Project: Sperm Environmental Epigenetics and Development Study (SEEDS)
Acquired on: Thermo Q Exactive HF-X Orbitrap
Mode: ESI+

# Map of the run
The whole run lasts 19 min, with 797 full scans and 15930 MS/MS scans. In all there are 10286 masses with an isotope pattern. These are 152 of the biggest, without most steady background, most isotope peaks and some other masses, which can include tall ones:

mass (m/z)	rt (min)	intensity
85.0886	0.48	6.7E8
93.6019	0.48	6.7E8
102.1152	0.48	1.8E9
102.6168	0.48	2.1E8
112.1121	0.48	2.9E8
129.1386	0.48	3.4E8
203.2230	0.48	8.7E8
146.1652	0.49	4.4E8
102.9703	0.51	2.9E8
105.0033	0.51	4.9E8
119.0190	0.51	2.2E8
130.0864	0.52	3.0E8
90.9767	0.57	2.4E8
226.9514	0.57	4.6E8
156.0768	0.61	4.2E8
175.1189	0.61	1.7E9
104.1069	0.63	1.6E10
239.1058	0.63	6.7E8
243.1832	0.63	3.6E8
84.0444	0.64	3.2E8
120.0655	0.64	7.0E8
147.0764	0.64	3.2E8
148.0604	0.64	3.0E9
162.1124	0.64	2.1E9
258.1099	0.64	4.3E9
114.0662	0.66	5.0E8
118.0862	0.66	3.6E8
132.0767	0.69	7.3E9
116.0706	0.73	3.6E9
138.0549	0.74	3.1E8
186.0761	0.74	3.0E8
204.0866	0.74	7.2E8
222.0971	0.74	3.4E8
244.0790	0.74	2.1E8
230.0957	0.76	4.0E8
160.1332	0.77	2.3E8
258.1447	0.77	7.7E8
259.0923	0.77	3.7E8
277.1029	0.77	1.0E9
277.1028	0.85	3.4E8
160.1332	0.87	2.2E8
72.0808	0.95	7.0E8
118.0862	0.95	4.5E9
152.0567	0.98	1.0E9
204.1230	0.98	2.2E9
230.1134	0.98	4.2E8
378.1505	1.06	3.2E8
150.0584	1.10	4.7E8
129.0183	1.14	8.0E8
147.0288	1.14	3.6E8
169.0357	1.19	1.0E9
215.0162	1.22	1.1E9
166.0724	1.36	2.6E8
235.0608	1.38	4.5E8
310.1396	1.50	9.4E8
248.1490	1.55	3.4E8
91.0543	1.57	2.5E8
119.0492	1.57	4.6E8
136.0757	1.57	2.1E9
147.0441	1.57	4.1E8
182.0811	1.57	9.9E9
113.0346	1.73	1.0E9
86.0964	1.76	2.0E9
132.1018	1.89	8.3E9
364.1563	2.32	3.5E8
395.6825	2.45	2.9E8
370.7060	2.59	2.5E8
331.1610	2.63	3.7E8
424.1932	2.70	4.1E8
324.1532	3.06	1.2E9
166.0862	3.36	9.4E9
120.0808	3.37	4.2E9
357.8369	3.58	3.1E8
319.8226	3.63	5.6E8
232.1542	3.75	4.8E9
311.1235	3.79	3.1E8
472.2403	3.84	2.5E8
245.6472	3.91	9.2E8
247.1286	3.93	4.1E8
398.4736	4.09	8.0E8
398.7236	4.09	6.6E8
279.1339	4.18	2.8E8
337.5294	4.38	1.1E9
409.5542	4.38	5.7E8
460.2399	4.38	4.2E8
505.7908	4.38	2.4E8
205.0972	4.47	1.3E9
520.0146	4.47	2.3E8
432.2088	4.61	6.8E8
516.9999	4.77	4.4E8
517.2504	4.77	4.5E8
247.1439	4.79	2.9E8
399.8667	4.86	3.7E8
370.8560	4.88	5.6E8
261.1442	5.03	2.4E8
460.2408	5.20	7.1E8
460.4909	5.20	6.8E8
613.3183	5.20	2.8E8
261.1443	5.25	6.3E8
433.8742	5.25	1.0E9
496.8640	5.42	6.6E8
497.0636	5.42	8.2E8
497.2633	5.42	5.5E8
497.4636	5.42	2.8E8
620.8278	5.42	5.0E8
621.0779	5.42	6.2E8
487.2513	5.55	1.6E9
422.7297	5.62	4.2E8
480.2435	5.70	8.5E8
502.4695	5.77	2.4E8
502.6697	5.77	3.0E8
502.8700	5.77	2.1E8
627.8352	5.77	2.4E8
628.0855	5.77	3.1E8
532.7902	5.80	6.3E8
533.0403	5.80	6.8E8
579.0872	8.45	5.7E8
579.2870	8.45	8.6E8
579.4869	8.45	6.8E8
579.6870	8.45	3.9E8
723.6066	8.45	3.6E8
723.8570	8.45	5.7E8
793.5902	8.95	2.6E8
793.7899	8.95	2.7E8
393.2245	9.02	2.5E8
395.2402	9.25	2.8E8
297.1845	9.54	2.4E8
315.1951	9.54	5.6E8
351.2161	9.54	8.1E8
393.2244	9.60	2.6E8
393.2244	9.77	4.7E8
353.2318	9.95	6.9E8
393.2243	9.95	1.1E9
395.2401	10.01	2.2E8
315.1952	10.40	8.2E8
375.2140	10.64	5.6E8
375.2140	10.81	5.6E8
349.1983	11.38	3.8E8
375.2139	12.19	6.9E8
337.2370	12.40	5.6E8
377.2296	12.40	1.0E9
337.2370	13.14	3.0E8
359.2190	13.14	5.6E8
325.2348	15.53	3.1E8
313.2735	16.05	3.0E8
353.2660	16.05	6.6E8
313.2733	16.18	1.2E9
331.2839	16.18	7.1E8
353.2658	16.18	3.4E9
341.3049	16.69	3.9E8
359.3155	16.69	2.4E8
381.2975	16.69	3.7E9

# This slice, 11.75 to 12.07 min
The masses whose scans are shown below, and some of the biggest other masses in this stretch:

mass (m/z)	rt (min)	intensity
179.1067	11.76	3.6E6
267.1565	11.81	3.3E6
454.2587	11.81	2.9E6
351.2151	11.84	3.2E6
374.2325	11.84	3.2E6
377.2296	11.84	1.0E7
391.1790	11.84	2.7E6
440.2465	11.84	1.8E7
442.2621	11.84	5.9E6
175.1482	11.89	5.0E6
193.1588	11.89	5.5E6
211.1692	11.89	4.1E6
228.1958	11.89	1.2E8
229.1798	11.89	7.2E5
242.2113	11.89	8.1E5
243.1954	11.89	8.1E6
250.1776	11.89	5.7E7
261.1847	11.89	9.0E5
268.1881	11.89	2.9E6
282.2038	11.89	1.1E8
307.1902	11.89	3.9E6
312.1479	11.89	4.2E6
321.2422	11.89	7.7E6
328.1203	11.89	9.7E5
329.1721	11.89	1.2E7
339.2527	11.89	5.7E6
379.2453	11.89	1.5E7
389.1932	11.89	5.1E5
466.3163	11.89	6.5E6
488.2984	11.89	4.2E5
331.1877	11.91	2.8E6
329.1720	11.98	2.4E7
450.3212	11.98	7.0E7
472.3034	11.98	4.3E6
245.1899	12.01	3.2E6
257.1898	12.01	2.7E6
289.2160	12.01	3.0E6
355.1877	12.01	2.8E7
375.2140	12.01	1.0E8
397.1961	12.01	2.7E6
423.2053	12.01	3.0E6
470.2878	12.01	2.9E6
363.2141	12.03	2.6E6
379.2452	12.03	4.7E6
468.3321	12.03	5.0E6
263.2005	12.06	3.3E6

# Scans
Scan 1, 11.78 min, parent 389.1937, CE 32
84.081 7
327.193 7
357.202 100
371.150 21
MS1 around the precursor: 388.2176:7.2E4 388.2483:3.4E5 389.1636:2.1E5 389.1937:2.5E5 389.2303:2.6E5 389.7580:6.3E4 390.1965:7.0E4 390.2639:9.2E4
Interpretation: Likely formula C20H30O6 ([M+Na]+, ion C20H30NaO6+). The spectrum may be mixed.

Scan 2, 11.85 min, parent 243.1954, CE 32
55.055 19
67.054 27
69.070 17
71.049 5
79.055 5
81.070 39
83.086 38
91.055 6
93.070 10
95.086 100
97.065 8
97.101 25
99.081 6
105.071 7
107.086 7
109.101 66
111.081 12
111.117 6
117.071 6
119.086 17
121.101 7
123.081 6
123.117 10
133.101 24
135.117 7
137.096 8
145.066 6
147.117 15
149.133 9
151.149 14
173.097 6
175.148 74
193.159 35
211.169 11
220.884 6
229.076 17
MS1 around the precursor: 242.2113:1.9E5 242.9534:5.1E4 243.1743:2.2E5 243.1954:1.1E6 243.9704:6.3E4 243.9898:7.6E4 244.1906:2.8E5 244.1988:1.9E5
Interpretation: Ion formula C14H27O3+; adduct and structure open.
Peak assignments: 55.055: C4H7+; 67.054: C5H7+; 69.070: C5H9+; 71.049: C4H7O+; 79.055: C6H7+; 81.070: C6H9+; 83.086: C6H11+; 91.055: C7H7+; 93.070: C7H9+; 95.086: C7H11+; 97.065: C6H9O+; 97.101: C7H13+; 99.081: C6H11O+; 105.071: C8H9+; 107.086: C8H11+; 109.101: C8H13+; 111.081: C7H11O+; 111.117: C8H15+; 117.071: C9H9+; 119.086: C9H11+; 121.101: C9H13+; 123.081: C8H11O+; 123.117: C9H15+; 133.101: C10H13+; 147.117: C11H15+; 149.133: C11H17+; 151.149: C11H19+ loss of C3H8O3; 175.148: C13H19+; 193.159: C13H21O+; 211.169: C13H23O2+ loss of CH4O

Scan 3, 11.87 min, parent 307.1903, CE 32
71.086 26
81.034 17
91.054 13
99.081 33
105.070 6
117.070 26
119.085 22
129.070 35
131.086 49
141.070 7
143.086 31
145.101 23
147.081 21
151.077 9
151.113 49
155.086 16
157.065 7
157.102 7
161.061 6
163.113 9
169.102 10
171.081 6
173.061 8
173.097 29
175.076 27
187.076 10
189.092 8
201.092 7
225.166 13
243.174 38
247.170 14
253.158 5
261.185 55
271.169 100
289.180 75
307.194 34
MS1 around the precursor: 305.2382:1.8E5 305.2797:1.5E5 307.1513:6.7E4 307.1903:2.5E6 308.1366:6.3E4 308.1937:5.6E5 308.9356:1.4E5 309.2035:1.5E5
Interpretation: Ion formula C18H27O4+; adduct and structure open.
Peak assignments: 71.086: C5H11+; 81.034: C5H5O+; 91.054: C7H7+; 99.081: C6H11O+; 105.070: C8H9+; 117.070: C9H9+; 119.085: C9H11+; 129.070: C10H9+; 131.086: C10H11+; 141.070: C11H9+; 143.086: C11H11+; 145.101: C11H13+; 147.081: C10H11O+; 151.113: C10H15O+; 155.086: C12H11+; 157.065: C11H9O+; 173.097: C12H13O+; 175.076: C11H11O2+; 243.174: C17H23O+ loss of CH2O2 + H2O; 247.170: C16H23O2+ loss of C2H4O2; 253.158: C18H21O+ loss of 3 H2O; 261.185: C17H25O2+ loss of CH2O2; 271.169: C18H23O2+ loss of 2 H2O; 289.180: C18H25O3+ loss of H2O; 307.194: C18H27O4+ precursor
Ranked candidates for C18H28O5 [M+H-H2O]+: CCCCCC(=O)CCC1C(=O)CC(O)C1CC=CCC(=O)O (0.14); none of these (0.86)

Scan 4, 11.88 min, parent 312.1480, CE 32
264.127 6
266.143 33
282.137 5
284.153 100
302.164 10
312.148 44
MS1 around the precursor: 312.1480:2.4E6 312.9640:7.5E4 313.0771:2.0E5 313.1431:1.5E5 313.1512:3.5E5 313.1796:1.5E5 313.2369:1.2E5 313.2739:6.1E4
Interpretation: Likely calcium adduct ion: CaC14H26NO4+.

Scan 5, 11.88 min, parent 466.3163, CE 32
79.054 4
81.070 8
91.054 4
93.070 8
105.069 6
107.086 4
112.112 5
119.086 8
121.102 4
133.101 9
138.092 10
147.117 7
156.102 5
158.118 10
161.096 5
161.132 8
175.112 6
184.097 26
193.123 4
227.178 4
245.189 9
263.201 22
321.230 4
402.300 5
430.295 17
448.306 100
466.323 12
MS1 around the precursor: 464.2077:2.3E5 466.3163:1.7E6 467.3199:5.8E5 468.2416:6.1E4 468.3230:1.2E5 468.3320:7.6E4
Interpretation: Ion formula C26H44NO6+; adduct and structure open.
Peak assignments: 79.054: C6H7+; 81.070: C6H9+; 91.054: C7H7+; 93.070: C7H9+; 105.069: C8H9+; 107.086: C8H11+; 112.112: C7H14N+; 119.086: C9H11+; 121.102: C9H13+; 133.101: C10H13+; 138.092: C8H12NO+; 147.117: C11H15+; 156.102: C8H14NO2+; 158.118: C8H16NO2+; 161.096: C11H13O+; 161.132: C12H17+; 175.112: C12H15O+; 184.097: C9H14NO3+; 193.123: C12H17O2+; 263.201: C17H27O2+; 402.300: C25H40NO3+ loss of CH2O2 + H2O; 430.295: C26H40NO4+ loss of 2 H2O; 448.306: C26H42NO5+ loss of H2O

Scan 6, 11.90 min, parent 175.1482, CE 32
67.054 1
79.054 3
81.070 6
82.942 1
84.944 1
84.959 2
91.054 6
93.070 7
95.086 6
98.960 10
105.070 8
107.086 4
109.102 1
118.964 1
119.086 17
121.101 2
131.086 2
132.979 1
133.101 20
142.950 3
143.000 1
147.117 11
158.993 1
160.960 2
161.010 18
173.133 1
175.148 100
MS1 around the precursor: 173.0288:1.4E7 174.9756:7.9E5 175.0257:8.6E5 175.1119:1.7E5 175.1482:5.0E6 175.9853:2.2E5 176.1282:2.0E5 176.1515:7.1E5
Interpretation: Elutes with scan 2, which has this ion among its fragments, so it may be a piece formed before the scan. Going by this scan only: Ion formula C13H19+; adduct and structure open.
Peak assignments: 67.054: C5H7+; 79.054: C6H7+ loss of C7H12; 81.070: C6H9+ loss of C7H10; 91.054: C7H7+ loss of C6H12; 93.070: C7H9+ loss of C6H10; 95.086: C7H11+ loss of C6H8; 105.070: C8H9+ loss of C5H10; 107.086: C8H11+ loss of C5H8; 109.102: C8H13+ loss of C5H6; 119.086: C9H11+ loss of C4H8; 121.101: C9H13+ loss of C4H6; 131.086: C10H11+ loss of C3H8; 133.101: C10H13+ loss of C3H6; 147.117: C11H15+ loss of C2H4; 175.148: C13H19+ precursor

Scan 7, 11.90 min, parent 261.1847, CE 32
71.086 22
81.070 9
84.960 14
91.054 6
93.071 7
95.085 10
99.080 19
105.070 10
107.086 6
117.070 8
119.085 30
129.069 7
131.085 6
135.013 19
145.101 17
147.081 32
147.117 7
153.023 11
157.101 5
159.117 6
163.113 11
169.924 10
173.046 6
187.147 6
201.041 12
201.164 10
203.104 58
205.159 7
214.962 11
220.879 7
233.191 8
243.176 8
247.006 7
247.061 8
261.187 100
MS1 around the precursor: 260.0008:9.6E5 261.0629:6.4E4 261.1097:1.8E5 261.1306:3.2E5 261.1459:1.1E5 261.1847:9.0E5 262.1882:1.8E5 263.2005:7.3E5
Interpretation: Ion formula C17H25O2+; adduct and structure open. A better scan would help confirm this.
Peak assignments: 71.086: C5H11+; 81.070: C6H9+; 91.054: C7H7+; 93.071: C7H9+; 95.085: C7H11+; 99.080: C6H11O+; 105.070: C8H9+; 107.086: C8H11+; 117.070: C9H9+; 119.085: C9H11+; 131.085: C10H11+; 145.101: C11H13+; 147.081: C10H11O+; 147.117: C11H15+; 157.101: C12H13+; 159.117: C12H15+; 163.113: C11H15O+ loss of C6H10O; 187.147: C14H19+ loss of C3H6O2; 201.164: C15H21+ loss of C2H4O2; 205.159: C14H21O+ loss of C3H4O; 261.187: C17H25O2+ precursor

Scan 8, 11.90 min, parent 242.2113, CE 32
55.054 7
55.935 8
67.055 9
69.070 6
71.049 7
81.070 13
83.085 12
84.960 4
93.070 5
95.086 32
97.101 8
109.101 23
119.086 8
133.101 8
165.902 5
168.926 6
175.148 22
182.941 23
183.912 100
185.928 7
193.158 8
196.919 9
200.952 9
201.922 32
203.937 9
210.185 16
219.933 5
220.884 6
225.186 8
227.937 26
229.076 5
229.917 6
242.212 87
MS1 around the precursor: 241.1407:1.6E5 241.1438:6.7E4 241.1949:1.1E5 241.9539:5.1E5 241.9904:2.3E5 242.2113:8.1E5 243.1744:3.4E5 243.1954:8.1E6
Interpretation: Ion formula C14H28NO2+; adduct and structure open. A better scan would help confirm this.

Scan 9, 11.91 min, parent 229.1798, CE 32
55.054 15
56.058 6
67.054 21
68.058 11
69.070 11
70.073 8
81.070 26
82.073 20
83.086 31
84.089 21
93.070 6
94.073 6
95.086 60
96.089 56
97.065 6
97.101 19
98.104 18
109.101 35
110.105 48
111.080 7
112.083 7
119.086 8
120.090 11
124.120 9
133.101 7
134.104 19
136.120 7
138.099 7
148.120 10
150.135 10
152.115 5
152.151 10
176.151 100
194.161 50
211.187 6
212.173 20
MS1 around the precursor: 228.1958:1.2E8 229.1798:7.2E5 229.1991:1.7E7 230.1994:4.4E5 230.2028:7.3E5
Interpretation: Likely formula C13H24O3 ([M+H]+, ion C13H25O3+). Much of the strong signal is not assigned to this ion. The spectrum may be mixed.

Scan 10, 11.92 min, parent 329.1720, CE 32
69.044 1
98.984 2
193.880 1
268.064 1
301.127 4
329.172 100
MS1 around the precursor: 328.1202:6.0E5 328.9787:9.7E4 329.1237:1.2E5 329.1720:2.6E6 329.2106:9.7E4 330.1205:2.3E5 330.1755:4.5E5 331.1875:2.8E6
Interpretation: Tentative composition C18H26NaO4+.

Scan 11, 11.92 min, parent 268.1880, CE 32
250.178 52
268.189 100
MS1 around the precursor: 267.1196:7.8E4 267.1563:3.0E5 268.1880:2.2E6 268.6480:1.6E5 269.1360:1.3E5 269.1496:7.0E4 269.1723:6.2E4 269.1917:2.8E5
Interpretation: Formula candidates: C13H27NNaO3+, score 0.13. Neutral losses: H2O to 250.178.

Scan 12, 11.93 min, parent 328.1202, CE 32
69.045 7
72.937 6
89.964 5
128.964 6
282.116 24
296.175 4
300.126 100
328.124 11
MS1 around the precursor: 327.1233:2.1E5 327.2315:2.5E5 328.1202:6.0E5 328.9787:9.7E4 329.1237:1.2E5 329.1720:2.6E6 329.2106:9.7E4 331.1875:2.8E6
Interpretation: Formula candidates: C15H22NO5S+, score 0.09. Neutral losses: CO to 300.126, CH2O2 to 282.116. By mass alone: 69.045 C3H5N2+.

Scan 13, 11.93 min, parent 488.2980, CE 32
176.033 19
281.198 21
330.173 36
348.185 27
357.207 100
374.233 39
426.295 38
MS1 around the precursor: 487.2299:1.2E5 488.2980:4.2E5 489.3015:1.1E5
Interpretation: Likely formula C26H43NO6 ([M+Na]+, ion C26H43NNaO6+). Another ion of the same compound would help confirm this.
Peak assignments: 281.198: C16H27NO3+•; 374.233: C22H32NO4+

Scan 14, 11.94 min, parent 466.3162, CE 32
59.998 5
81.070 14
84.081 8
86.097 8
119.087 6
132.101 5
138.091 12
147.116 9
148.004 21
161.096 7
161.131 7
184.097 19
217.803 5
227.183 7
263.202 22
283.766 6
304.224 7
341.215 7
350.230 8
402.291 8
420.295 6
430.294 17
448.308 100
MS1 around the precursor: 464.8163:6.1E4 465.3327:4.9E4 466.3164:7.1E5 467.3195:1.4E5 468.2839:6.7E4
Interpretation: Appears at about the same time as scan 13, and together they fit one molecule, C26H43NO6, as [M+Na]+ there and [M+H]+ here. That would make the ion C26H44NO6+.

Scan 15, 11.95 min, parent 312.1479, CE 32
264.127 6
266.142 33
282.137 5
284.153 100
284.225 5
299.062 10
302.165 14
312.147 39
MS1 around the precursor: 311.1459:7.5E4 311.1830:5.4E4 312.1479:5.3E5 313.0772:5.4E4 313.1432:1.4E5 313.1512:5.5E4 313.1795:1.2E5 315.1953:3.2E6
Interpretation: Likely calcium adduct ion: CaC14H26NO4+.

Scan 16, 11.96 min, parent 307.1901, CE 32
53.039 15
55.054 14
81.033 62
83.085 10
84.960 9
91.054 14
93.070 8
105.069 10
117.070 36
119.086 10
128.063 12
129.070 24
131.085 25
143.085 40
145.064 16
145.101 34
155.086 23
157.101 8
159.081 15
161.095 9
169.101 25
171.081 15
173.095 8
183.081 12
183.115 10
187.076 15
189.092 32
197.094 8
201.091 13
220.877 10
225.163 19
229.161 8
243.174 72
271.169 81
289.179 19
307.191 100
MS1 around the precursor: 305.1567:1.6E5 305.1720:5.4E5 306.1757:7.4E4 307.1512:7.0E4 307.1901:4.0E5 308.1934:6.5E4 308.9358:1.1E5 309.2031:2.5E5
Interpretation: Tentative composition C18H27O4+. A better scan would help confirm this.
Peak assignments: 53.039: C4H5+; 55.054: C4H7+; 81.033: C5H5O+; 83.085: C6H11+; 91.054: C7H7+; 93.070: C7H9+; 105.069: C8H9+; 117.070: C9H9+; 119.086: C9H11+; 128.063: C10H8+•; 129.070: C10H9+; 131.085: C10H11+; 143.085: C11H11+; 145.064: C10H9O+; 145.101: C11H13+; 155.086: C12H11+; 157.101: C12H13+; 159.081: C11H11O+; 161.095: C11H13O+; 173.095: C12H13O+; 189.092: C12H13O2+; 225.163: C17H21+; 243.174: C17H23O+ loss of CH2O2 + H2O; 271.169: C18H23O2+ loss of 2 H2O; 289.179: C18H25O3+ loss of H2O; 307.191: C18H27O4+ precursor
Ranked candidates: Marrulactone, CC1CC2OC(=O)C3(C)CCCC(C)(C23)C12CCCC(=O)O2 as [M+H]+ (0.09); CC1CC2OC(=O)C3(C)CCCC(C)(C23)C1(O)CCCC(=O)O as [M+H-H2O]+ (0.03); none of these (0.88)

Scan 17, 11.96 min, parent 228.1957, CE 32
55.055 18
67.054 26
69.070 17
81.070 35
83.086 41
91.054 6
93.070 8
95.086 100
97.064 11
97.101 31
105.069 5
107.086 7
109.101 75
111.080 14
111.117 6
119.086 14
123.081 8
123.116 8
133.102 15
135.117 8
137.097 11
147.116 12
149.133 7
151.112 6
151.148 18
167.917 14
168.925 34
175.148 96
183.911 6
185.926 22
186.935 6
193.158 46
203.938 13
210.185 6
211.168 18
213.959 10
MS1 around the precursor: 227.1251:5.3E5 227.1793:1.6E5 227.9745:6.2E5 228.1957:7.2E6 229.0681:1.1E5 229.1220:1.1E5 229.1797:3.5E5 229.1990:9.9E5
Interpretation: Ion formula C13H26NO2+; adduct and structure open. Class: Fatty Acyls.
Peak assignments: 55.055: C4H7+; 67.054: C5H7+; 69.070: C5H9+; 81.070: C6H9+; 83.086: C6H11+; 91.054: C7H7+; 93.070: C7H9+; 95.086: C7H11+; 97.064: C6H9O+; 97.101: C7H13+; 105.069: C8H9+; 107.086: C8H11+; 109.101: C8H13+; 111.080: C7H11O+; 111.117: C8H15+; 119.086: C9H11+; 123.081: C8H11O+; 123.116: C9H15+; 133.102: C10H13+; 135.117: C10H15+; 147.116: C11H15+; 149.133: C11H17+; 151.112: C10H15O+; 151.148: C11H19+ loss of C2H7NO2; 175.148: C13H19+ loss of 2 H2O + NH3; 193.158: C13H21O+ loss of H2O + NH3; 210.185: C13H24NO+ loss of H2O

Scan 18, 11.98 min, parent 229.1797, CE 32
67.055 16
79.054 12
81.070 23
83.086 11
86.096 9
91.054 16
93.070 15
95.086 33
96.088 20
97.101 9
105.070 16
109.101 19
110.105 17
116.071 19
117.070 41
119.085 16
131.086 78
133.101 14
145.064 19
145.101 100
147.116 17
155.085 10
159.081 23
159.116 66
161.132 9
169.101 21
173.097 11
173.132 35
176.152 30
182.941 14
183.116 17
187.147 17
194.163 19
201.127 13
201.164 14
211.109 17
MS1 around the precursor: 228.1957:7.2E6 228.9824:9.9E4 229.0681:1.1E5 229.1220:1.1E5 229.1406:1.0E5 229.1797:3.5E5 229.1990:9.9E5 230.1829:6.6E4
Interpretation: Likely formula C13H24O3 ([M+H]+, ion C13H25O3+). The spectrum may be mixed.
Peak assignments: 67.055: C5H7+; 79.054: C6H7+; 81.070: C6H9+; 83.086: C6H11+; 91.054: C7H7+; 93.070: C7H9+; 95.086: C7H11+; 97.101: C7H13+; 105.070: C8H9+; 109.101: C8H13+; 117.070: C9H9+; 119.085: C9H11+; 131.086: C10H11+; 133.101: C10H13+; 145.101: C11H13+; 147.116: C11H15+; 159.116: C12H15+; 161.132: C12H17+

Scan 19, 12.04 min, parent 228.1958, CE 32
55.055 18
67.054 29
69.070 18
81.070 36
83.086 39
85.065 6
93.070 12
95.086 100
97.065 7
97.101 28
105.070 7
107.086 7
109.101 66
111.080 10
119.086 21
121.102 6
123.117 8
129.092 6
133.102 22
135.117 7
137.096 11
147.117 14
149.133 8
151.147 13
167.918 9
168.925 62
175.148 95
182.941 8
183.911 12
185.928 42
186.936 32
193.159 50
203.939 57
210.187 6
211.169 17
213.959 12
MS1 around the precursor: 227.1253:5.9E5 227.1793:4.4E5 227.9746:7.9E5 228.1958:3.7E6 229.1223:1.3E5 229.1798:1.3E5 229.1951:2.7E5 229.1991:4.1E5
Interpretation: Ion formula C13H26NO2+; adduct and structure open.
Peak assignments: 55.055: C4H7+; 67.054: C5H7+; 69.070: C5H9+; 81.070: C6H9+; 83.086: C6H11+; 85.065: C5H9O+; 93.070: C7H9+; 95.086: C7H11+; 97.065: C6H9O+; 97.101: C7H13+; 105.070: C8H9+; 107.086: C8H11+; 109.101: C8H13+; 111.080: C7H11O+; 119.086: C9H11+; 121.102: C9H13+; 123.117: C9H15+; 129.092: C7H13O2+ loss of C6H13N; 133.102: C10H13+; 135.117: C10H15+; 147.117: C11H15+; 149.133: C11H17+; 151.147: C11H19+ loss of C2H7NO2; 175.148: C13H19+ loss of 2 H2O + NH3; 193.159: C13H21O+ loss of H2O + NH3; 211.169: C13H23O2+ loss of NH3

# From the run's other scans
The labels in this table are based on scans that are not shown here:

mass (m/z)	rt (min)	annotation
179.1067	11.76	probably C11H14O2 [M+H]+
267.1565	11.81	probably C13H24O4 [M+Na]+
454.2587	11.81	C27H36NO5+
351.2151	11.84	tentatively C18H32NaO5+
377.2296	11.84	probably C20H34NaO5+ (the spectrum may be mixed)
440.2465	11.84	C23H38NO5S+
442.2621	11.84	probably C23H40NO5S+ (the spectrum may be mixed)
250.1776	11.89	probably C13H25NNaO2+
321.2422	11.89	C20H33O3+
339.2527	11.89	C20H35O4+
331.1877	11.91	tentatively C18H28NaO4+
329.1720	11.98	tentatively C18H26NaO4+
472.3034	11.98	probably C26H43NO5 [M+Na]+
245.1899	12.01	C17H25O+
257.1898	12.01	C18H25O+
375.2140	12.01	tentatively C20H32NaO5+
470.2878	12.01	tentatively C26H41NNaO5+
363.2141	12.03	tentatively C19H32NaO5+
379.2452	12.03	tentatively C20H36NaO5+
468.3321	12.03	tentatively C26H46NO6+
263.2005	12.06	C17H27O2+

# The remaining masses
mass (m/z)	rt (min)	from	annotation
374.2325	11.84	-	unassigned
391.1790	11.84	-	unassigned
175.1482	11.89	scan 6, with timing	probably [M+H-2H2O]+ of the molecule that gives 228.1958 (C13H22O2)
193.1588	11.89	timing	probably [M+H-H2O]+ of the molecule that gives 228.1958 (C13H22O2)
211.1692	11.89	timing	probably [M+H]+ of the molecule that gives 228.1958 (C13H22O2)
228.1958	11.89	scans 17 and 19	C13H26NO2+, which with 211.1692, 193.1588 and 175.1482 fits [M+NH4]+ of C13H22O2
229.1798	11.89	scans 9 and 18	probably C13H24O3 [M+H]+ (the spectrum may be mixed)
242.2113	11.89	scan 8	probably C14H28NO2+
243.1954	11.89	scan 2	C14H27O3+
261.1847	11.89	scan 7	probably C17H25O2+
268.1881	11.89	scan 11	unassigned
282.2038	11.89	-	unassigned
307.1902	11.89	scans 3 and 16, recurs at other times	C18H27O4+ (perhaps background, or a peak's tail)
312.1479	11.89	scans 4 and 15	probably a calcium adduct ion
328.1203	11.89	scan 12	unassigned
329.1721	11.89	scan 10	tentatively C18H26NaO4+
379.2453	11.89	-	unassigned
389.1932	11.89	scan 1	probably C20H30O6 [M+Na]+ (the spectrum may be mixed)
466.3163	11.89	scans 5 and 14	probably C26H43NO6 [M+H]+
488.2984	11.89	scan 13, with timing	probably [M+Na]+ of the molecule that gives 466.3163 (C26H43NO6)
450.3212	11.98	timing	probably [M+H]+ of the molecule that gives 472.3034 (C26H43NO5)
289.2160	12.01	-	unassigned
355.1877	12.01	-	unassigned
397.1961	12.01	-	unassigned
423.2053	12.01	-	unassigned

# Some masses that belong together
- At 11.89 min, 2 masses probably come from one molecule, C26H43NO6: 466.3163 [M+H]+ and 488.2984 [M+Na]+.
- At 11.89 min, 4 masses probably come from one molecule, C13H22O2: 228.1958 [M+NH4]+, 211.1692 [M+H]+, 193.1588 [M+H-H2O]+ and 175.1482 [M+H-2H2O]+.
- At 11.98 min, 2 masses probably come from one molecule, C26H43NO5: 472.3034 [M+Na]+ and 450.3212 [M+H]+.